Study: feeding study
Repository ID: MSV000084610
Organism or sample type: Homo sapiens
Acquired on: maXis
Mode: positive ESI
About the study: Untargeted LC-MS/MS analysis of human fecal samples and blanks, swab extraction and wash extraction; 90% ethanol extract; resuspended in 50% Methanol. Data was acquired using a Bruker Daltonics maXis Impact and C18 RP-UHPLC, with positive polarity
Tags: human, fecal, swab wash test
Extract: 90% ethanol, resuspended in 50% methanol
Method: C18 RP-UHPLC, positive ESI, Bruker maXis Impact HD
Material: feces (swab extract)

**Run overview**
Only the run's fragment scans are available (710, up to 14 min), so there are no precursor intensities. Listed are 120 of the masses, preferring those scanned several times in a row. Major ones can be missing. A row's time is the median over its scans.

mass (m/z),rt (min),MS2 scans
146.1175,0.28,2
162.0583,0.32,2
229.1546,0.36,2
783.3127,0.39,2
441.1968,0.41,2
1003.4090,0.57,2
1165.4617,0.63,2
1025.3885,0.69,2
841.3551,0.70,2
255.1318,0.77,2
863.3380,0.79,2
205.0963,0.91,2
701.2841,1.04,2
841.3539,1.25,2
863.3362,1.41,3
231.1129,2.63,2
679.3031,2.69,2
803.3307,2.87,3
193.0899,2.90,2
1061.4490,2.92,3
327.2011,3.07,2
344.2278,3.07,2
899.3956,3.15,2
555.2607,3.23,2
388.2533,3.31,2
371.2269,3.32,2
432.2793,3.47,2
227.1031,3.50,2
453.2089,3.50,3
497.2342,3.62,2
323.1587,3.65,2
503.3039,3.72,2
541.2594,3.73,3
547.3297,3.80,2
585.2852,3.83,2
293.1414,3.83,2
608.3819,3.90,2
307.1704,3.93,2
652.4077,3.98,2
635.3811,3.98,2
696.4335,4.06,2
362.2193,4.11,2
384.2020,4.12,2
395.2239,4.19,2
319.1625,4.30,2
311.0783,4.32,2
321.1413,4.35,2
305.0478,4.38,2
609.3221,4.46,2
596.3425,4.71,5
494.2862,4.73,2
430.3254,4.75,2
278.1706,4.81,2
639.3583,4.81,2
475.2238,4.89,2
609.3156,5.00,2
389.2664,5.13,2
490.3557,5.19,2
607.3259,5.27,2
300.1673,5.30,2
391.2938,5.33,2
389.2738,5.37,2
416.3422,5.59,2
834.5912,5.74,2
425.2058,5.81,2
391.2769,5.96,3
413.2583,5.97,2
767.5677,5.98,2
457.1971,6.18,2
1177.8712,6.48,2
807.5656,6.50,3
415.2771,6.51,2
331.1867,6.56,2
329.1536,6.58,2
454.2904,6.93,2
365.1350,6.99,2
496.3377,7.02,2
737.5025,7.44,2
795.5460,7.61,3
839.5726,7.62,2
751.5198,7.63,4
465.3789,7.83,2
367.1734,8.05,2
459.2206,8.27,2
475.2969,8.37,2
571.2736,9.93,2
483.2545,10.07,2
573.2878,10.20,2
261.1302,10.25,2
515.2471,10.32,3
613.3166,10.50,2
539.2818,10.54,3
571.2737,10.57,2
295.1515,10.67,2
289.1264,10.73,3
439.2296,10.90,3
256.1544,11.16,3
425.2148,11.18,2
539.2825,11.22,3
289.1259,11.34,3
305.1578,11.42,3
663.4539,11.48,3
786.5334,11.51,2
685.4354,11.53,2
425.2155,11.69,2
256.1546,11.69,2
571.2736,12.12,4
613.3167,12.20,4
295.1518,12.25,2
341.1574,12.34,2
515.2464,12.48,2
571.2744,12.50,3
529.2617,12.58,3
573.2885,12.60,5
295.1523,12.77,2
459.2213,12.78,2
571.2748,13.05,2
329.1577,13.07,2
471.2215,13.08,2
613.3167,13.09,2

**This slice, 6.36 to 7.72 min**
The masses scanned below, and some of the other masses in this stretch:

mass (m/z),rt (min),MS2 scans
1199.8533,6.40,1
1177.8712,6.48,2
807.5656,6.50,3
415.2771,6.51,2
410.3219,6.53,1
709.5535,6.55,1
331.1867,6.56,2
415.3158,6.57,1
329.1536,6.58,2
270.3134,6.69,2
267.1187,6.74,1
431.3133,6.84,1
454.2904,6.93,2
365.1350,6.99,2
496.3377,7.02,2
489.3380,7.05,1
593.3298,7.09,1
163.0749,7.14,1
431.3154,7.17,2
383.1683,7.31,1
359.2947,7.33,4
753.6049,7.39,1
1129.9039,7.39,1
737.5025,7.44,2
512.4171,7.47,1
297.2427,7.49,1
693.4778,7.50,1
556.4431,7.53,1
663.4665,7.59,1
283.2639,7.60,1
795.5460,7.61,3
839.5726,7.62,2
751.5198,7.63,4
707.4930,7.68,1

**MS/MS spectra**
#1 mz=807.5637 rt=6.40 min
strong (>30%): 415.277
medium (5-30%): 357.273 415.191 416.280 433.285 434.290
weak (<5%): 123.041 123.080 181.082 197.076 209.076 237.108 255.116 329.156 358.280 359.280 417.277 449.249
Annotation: Tentative composition C48H80NaO8+. This scan alone may not settle the call.
Peaks:
357.273 C22H38NaO2+
415.277 C24H40NaO4+

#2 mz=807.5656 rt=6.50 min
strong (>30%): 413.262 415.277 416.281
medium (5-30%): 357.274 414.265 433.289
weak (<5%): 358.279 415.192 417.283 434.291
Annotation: Composition C48H80NaO8+; not identified further. Class: Steroids and steroid derivatives.
Peaks:
413.262 C24H38NaO4+
415.277 C24H40NaO4+

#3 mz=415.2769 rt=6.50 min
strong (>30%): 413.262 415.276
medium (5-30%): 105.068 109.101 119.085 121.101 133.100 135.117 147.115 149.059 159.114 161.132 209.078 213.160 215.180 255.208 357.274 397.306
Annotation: Composition C24H40NaO4+; not identified further.
Peaks:
109.101 C8H13+
119.085 C9H11+
121.101 C9H13+
135.117 C10H15+
161.132 C12H17+
215.180 C16H23+
415.276 C24H40NaO4+ precursor

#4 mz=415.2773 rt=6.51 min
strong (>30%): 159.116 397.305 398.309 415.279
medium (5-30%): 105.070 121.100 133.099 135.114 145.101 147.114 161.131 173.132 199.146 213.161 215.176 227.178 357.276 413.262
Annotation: Composition C24H40NaO4+; not identified further. Class: Steroids and steroid derivatives.
Peaks:
105.070 C8H9+
145.101 C11H13+
415.279 C24H40NaO4+ precursor

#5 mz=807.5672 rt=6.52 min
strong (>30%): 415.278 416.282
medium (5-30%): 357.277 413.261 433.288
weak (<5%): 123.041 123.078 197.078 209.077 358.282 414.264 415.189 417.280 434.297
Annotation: Tentative composition C48H80NaO8+. This scan alone may not settle the call.
Peaks:
413.261 C24H38NaO4+
415.278 C24H40NaO4+

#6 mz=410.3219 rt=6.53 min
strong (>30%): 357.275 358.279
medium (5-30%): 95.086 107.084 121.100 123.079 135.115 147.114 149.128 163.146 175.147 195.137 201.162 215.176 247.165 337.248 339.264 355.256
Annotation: Likely Deoxycholic acid, CC(CCC(=O)O)C1CCC2C3CCC4CC(O)CCC4(C)C3CC(O)C12C or a close isomer (C24H40O4, [M+NH4]+).
Structure candidates for C24H40O4 [M+NH4]+, most likely first:
Deoxycholic acid, CC(CCC(=O)O)C1CCC2C3CCC4CC(O)CCC4(C)C3CC(O)C12C 0.39
Hyodeoxycholic acid, CC(CCC(=O)O)C1CCC2C3CC(O)C4CC(O)CCC4(C)C3CCC12C 0.08
ChenoDeoxyCholic acid, CC(CCC(=O)O)C1CCC2C3C(O)CC4CC(O)CCC4(C)C3CCC12C 0.08
CC(CCC(=O)O)C1CCC2C3CCC4CC(O)CCC4(C)C3C(O)CC12C 0.04
11beta,12beta-Dihydroxy-5beta-cholan-24-oic Acid, CC(CCC(=O)O)C1CCC2C3CCC4CCCCC4(C)C3C(O)C(O)C12C 0.04
other 0.37
Peaks:
95.086 C7H11+
107.084 C8H11+
121.100 C9H13+
135.115 C10H15+
175.147 C13H19+
195.137 C12H19O2+
201.162 C15H21+
339.264 C24H35O+
357.275 C24H37O2+

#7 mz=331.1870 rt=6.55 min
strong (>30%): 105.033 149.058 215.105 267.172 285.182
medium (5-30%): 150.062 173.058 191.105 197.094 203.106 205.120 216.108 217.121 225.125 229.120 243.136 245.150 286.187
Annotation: [M+H]+ of C20H26O4; a weak lead is Carnosol, CC(C)c1cc2c(c(O)c1O)C13CCCC(C)(C)C1CC2OC3=O or something close to it. Class: Prenol lipids.
Structure candidates for C20H26O4 [M+H]+, most likely first:
Carnosol, CC(C)c1cc2c(c(O)c1O)C13CCCC(C)(C)C1CC2OC3=O 0.36
CC(C)c1cc(O)c2c(c1O)C1CC3C(C)(C)CCCC23C(=O)O1 0.07
CC(C)c1cc2c(c(O)c1O)C1C3CCC(C)(C)C1CC2OC3=O 0.06
CC(C)c1cc2c(c(O)c1O)C13CCCC(C)(COC1=O)C3CC2 0.05
CC(C)C1=CC(=O)C2=C(CCC3C(C)(C)CCCC23C(=O)O)C1=O 0.04
other 0.42
Peaks:
105.033 C7H5O+
149.058 C9H9O2+
173.058 C11H9O2+
191.105 C12H15O2+
197.094 C14H13O+
203.106 C13H15O2+
215.105 C14H15O2+
217.121 C14H17O2+
225.125 C16H17O+
229.120 C15H17O2+
243.136 C16H19O2+
267.172 C19H23O+
285.182 C19H25O2+

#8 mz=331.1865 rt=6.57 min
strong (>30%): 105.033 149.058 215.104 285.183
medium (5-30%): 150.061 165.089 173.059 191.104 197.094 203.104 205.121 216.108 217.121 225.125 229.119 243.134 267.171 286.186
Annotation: [M+H]+ of C20H26O4; a weak lead is Carnosol, CC(C)c1cc2c(c(O)c1O)C13CCCC(C)(C)C1CC2OC3=O or something close to it.
Structure candidates for C20H26O4 [M+H]+, most likely first:
Carnosol, CC(C)c1cc2c(c(O)c1O)C13CCCC(C)(C)C1CC2OC3=O 0.33
CC(C)c1cc(O)c2c(c1O)C1CC3C(C)(C)CCCC23C(=O)O1 0.14
CC(C)c1c(O)cc2c(c1O)C1CC3C(C)(C)CCCC23C(=O)O1 0.05
CC(C)c1cc2c(c(O)c1O)C1C3CCC(C)(C)C1CC2OC3=O 0.03
other 0.45
Peaks:
105.033 C7H5O+
149.058 C9H9O2+
165.089 C10H13O2+
173.059 C11H9O2+
191.104 C12H15O2+
197.094 C14H13O+
203.104 C13H15O2+
205.121 C13H17O2+
215.104 C14H15O2+
217.121 C14H17O2+
225.125 C16H17O+
267.171 C19H23O+
285.183 C19H25O2+

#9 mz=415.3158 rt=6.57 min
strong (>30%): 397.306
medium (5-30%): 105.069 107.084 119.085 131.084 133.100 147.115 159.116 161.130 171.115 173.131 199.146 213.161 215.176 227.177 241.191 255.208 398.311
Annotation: Likely trihydroxycholestanoic acid, CC(CCCC(C)C1CCC2C3C(O)CC4CC(O)CCC4(C)C3CC(O)C12C)C(=O)O or a close isomer (C27H46O5, [M+H-2H2O]+). Class: Steroids and steroid derivatives.
Structure candidates for C27H46O5 [M+H-2H2O]+, most likely first:
trihydroxycholestanoic acid, CC(CCCC(C)C1CCC2C3C(O)CC4CC(O)CCC4(C)C3CC(O)C12C)C(=O)O 0.15
CC(CCCC(C)C1CC(O)C2C3C(O)CC4CC(O)CCC4(C)C3CCC12C)C(=O)O 0.06
CCC1C(O)C2C(CC(O)C3(C)C(C(C)CC(C)C(=O)O)CCC23)C2(C)CCC(O)CC12 0.04
other 0.75
Peaks:
105.069 C8H9+
107.084 C8H11+
119.085 C9H11+
131.084 C10H11+
133.100 C10H13+
147.115 C11H15+
159.116 C12H15+
171.115 C13H15+
173.131 C13H17+
199.146 C15H19+
213.161 C16H21+
227.177 C17H23+
255.208 C19H27+
397.306 C27H41O2+

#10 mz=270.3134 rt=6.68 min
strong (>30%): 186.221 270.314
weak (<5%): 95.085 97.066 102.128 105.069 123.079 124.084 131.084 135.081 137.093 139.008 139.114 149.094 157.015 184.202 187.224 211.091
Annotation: Tentative composition C18H40N+. This scan alone may not settle the call.
Peaks:
102.128 C6H16N+
186.221 C12H28N+
270.314 C18H40N+ precursor

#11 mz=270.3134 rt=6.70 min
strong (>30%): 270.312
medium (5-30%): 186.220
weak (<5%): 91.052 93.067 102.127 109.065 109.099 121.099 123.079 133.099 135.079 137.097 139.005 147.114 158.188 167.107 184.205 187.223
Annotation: Tentative composition C18H40N+. This scan alone may not settle the call.
Peaks:
102.127 C6H16N+
158.188 C10H24N+
184.205 C12H26N+
186.220 C12H28N+
270.312 C18H40N+ precursor

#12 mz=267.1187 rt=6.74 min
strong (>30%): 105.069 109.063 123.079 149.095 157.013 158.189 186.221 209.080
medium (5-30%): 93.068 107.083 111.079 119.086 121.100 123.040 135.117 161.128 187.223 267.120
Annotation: Tentative composition C12H20NaO5+. The call may need more than this one scan.
Peaks:
119.086 C9H11+
135.117 C10H15+
267.120 C12H20NaO5+ precursor

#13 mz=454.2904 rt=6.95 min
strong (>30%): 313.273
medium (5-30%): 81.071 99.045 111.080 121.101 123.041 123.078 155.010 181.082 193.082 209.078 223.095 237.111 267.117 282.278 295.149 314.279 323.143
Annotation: Lipid: LPE 16:0 (C21H44NO7P, [M+H]+).
Peaks:
81.071 C6H9+
99.045 C5H7O2+
111.080 C7H11O+
121.101 C9H13+
155.010 C3H8O5P+
209.078 C11H13O4+
223.095 C12H15O4+
237.111 C13H17O4+
282.278 C18H36NO+
313.273 C19H37O3+

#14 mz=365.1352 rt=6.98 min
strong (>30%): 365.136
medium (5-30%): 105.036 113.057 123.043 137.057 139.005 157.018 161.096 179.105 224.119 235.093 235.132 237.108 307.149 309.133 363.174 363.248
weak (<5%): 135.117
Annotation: Tentative composition C20H22NaO5+. This scan alone may not settle the call.

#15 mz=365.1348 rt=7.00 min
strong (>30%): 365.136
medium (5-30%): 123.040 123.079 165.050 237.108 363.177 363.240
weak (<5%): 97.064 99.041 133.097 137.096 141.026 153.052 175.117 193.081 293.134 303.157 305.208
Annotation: Tentative composition C20H22NaO5+. This scan alone may not settle the call.

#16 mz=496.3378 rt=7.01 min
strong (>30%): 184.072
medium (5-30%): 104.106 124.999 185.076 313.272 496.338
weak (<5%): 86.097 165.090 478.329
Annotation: lysophosphatidylcholine; LPC 16:0; C24H50NO7P; [M+H]+.
Peaks:
104.106 C5H14NO+
124.999 C2H6O4P+
184.072 C5H15NO4P+
313.272 C19H37O3+
478.329 C24H49NO6P+
496.338 C24H51NO7P+ precursor

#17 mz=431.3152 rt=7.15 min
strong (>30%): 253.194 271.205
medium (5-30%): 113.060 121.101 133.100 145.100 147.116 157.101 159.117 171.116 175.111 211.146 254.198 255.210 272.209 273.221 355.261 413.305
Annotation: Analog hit: diosgenin | CC1CCC2(OC1)OC1CC3C4CC=C5CC(O)CCC5(C)C4CCC3(C)C1C2C | [M+H]+ | delta +15.9949 | +O. Formula C27H42O4, [M+H]+. Likely change: an extra oxygen (hydroxylated or oxidized form). The formula is firmer than the structure.
Peaks:
121.101 C9H13+
133.100 C10H13+
145.100 C11H13+
147.116 C11H15+
157.101 C12H13+
159.117 C12H15+
171.116 C13H15+
175.111 C12H15O+
211.146 C16H19+
253.194 C19H25+
271.205 C19H27O+

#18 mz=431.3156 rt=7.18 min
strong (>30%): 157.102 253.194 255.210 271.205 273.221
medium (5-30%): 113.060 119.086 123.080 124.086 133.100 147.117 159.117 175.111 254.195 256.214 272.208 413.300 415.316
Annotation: Level 3: related to the [M+H]+ ion of diosgenin, CC1CCC2(OC1)OC1CC3C4CC=C5CC(O)CCC5(C)C4CCC3(C)C1C2C, with +O (+15.9949 Da). Formula C27H42O4, [M+H]+. The link is tentative.
Peaks:
119.086 C9H11+
133.100 C10H13+
147.117 C11H15+
157.102 C12H13+
159.117 C12H15+
175.111 C12H15O+
253.194 C19H25+
271.205 C19H27O+

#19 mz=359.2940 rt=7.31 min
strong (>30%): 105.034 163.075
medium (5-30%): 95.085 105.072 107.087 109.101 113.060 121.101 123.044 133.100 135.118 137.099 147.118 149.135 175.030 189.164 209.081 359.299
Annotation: Tentative composition C24H39O2+.
Peaks:
95.085 C7H11+
105.034 C7H5O+
107.087 C8H11+
109.101 C8H13+
113.060 C6H9O2+
121.101 C9H13+
133.100 C10H13+
135.118 C10H15+
147.118 C11H15+
163.075 C10H11O2+
189.164 C14H21+

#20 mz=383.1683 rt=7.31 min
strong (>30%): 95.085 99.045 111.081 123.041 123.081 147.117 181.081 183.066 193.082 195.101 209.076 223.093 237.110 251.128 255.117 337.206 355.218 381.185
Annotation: Tentative composition C19H27O8+. This scan alone may not settle the call. Much of the strong signal is not assigned to this ion.

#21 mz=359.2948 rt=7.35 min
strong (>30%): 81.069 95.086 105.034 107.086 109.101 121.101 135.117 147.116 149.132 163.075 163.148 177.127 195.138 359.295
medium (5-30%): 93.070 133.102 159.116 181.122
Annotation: Composition C24H39O2+; not identified further. Class: Steroids and steroid derivatives.
Peaks:
81.069 C6H9+
93.070 C7H9+
95.086 C7H11+
105.034 C7H5O+
107.086 C8H11+
109.101 C8H13+
121.101 C9H13+
133.102 C10H13+
135.117 C10H15+
147.116 C11H15+
149.132 C11H17+
159.116 C12H15+
163.075 C10H11O2+
163.148 C12H19+
177.127 C12H17O+
181.122 C11H17O2+
195.138 C12H19O2+
359.295 C24H39O2+ precursor

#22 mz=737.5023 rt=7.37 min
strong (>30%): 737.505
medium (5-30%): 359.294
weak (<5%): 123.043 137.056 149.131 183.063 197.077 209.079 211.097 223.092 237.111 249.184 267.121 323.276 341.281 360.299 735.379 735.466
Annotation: No formula scored well. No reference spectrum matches.

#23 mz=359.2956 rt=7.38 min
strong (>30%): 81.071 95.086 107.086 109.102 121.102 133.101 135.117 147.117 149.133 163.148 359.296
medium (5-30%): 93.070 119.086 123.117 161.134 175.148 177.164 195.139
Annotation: Composition C24H39O2+; not identified further. Class: Steroids and steroid derivatives.
Peaks:
81.071 C6H9+
93.070 C7H9+
95.086 C7H11+
107.086 C8H11+
109.102 C8H13+
119.086 C9H11+
121.102 C9H13+
123.117 C9H15+
133.101 C10H13+
135.117 C10H15+
147.117 C11H15+
149.133 C11H17+
161.134 C12H17+
163.148 C12H19+
175.148 C13H19+
177.164 C13H21+
195.139 C12H19O2+
359.296 C24H39O2+ precursor

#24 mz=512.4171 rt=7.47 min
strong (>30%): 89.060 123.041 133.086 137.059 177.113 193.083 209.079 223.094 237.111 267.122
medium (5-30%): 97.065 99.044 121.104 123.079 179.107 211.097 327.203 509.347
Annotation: By mass alone: 89.060 C4H9O2+. No formula scored well. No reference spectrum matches.

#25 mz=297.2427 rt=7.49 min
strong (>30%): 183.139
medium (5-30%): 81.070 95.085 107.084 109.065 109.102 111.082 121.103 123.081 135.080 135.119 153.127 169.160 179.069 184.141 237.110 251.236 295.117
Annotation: Tentative composition C18H33O3+.
Peaks:
81.070 C6H9+
95.085 C7H11+
107.084 C8H11+
109.065 C7H9O+
109.102 C8H13+
111.082 C7H11O+
135.080 C9H11O+
135.119 C10H15+
153.127 C10H17O+
169.160 C11H21O+
183.139 C11H19O2+
251.236 C17H31O+

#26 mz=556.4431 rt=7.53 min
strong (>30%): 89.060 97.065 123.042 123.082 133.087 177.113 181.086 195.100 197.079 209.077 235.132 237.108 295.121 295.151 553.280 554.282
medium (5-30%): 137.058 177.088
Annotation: Tentative composition C28H62NO9+. This scan alone may not settle the call.

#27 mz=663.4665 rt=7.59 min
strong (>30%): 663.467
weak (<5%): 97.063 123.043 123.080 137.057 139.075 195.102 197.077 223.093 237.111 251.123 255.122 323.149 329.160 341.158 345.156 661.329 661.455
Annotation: Tentative composition C33H68NaO11+. Another ion of the same compound would help confirm this.
Peaks:
139.075 C8H11O2+
195.102 C11H15O3+
663.467 C33H68NaO11+ precursor

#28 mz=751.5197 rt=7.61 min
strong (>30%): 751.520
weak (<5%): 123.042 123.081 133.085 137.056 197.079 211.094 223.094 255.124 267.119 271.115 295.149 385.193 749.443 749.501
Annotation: Tentative composition C37H76NaO13+. Another ion of the same compound would help confirm this.
Peaks:
133.085 C6H13O3+
255.124 C13H19O5+
751.520 C37H76NaO13+ precursor

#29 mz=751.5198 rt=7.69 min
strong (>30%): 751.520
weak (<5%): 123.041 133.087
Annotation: Tentative composition C37H76NaO13+. Another ion of the same compound would help confirm this.
Peaks:
133.087 C6H13O3+
751.520 C37H76NaO13+ precursor

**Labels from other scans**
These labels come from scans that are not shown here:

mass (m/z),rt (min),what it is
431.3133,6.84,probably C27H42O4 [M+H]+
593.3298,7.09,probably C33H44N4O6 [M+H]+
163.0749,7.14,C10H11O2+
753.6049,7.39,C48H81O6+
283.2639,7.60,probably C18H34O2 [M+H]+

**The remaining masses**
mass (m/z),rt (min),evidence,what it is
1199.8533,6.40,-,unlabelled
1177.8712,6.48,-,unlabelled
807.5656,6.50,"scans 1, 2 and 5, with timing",probably [2M+Na]+ of the molecule that gives 410.3219 (likely Deoxycholic acid or an isomer)
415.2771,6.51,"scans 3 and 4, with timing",probably [M+Na]+ of the molecule that gives 410.3219 (likely Deoxycholic acid or an isomer)
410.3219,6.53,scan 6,"likely Deoxycholic acid or an isomer, C24H40O4 [M+NH4]+"
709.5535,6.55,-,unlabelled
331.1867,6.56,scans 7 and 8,"tentatively Carnosol or an isomer, C20H26O4 [M+H]+"
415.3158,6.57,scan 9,"likely trihydroxycholestanoic acid or an isomer, C27H46O5 [M+H-2H2O]+"
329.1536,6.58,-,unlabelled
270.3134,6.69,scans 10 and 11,tentatively C18H40N+
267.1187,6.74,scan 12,tentatively C12H20NaO5+
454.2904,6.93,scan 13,"LPE 16:0, C21H44NO7P [M+H]+"
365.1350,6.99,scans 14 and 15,tentatively C20H22NaO5+
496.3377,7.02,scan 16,"LPC 16:0, C24H50NO7P [M+H]+"
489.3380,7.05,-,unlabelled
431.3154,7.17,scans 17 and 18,probably C27H42O4 [M+H]+
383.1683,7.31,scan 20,tentatively C19H27O8+ (the spectrum may be mixed)
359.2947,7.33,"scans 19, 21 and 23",tentatively C24H39O2+
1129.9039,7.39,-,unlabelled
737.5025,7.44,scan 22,unlabelled
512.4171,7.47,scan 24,unlabelled
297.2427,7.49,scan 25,tentatively C18H33O3+
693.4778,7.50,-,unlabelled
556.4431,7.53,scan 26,tentatively C28H62NO9+
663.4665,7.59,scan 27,tentatively C33H68NaO11+
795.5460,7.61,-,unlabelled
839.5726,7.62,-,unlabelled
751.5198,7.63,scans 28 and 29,tentatively C37H76NaO13+
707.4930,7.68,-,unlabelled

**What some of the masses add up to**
- At 6.53 min, 3 masses probably come from one molecule, likely Deoxycholic acid or an isomer (C24H40O4): 410.3219 [M+NH4]+, 415.2771 [M+Na]+ and 807.5656 [2M+Na]+.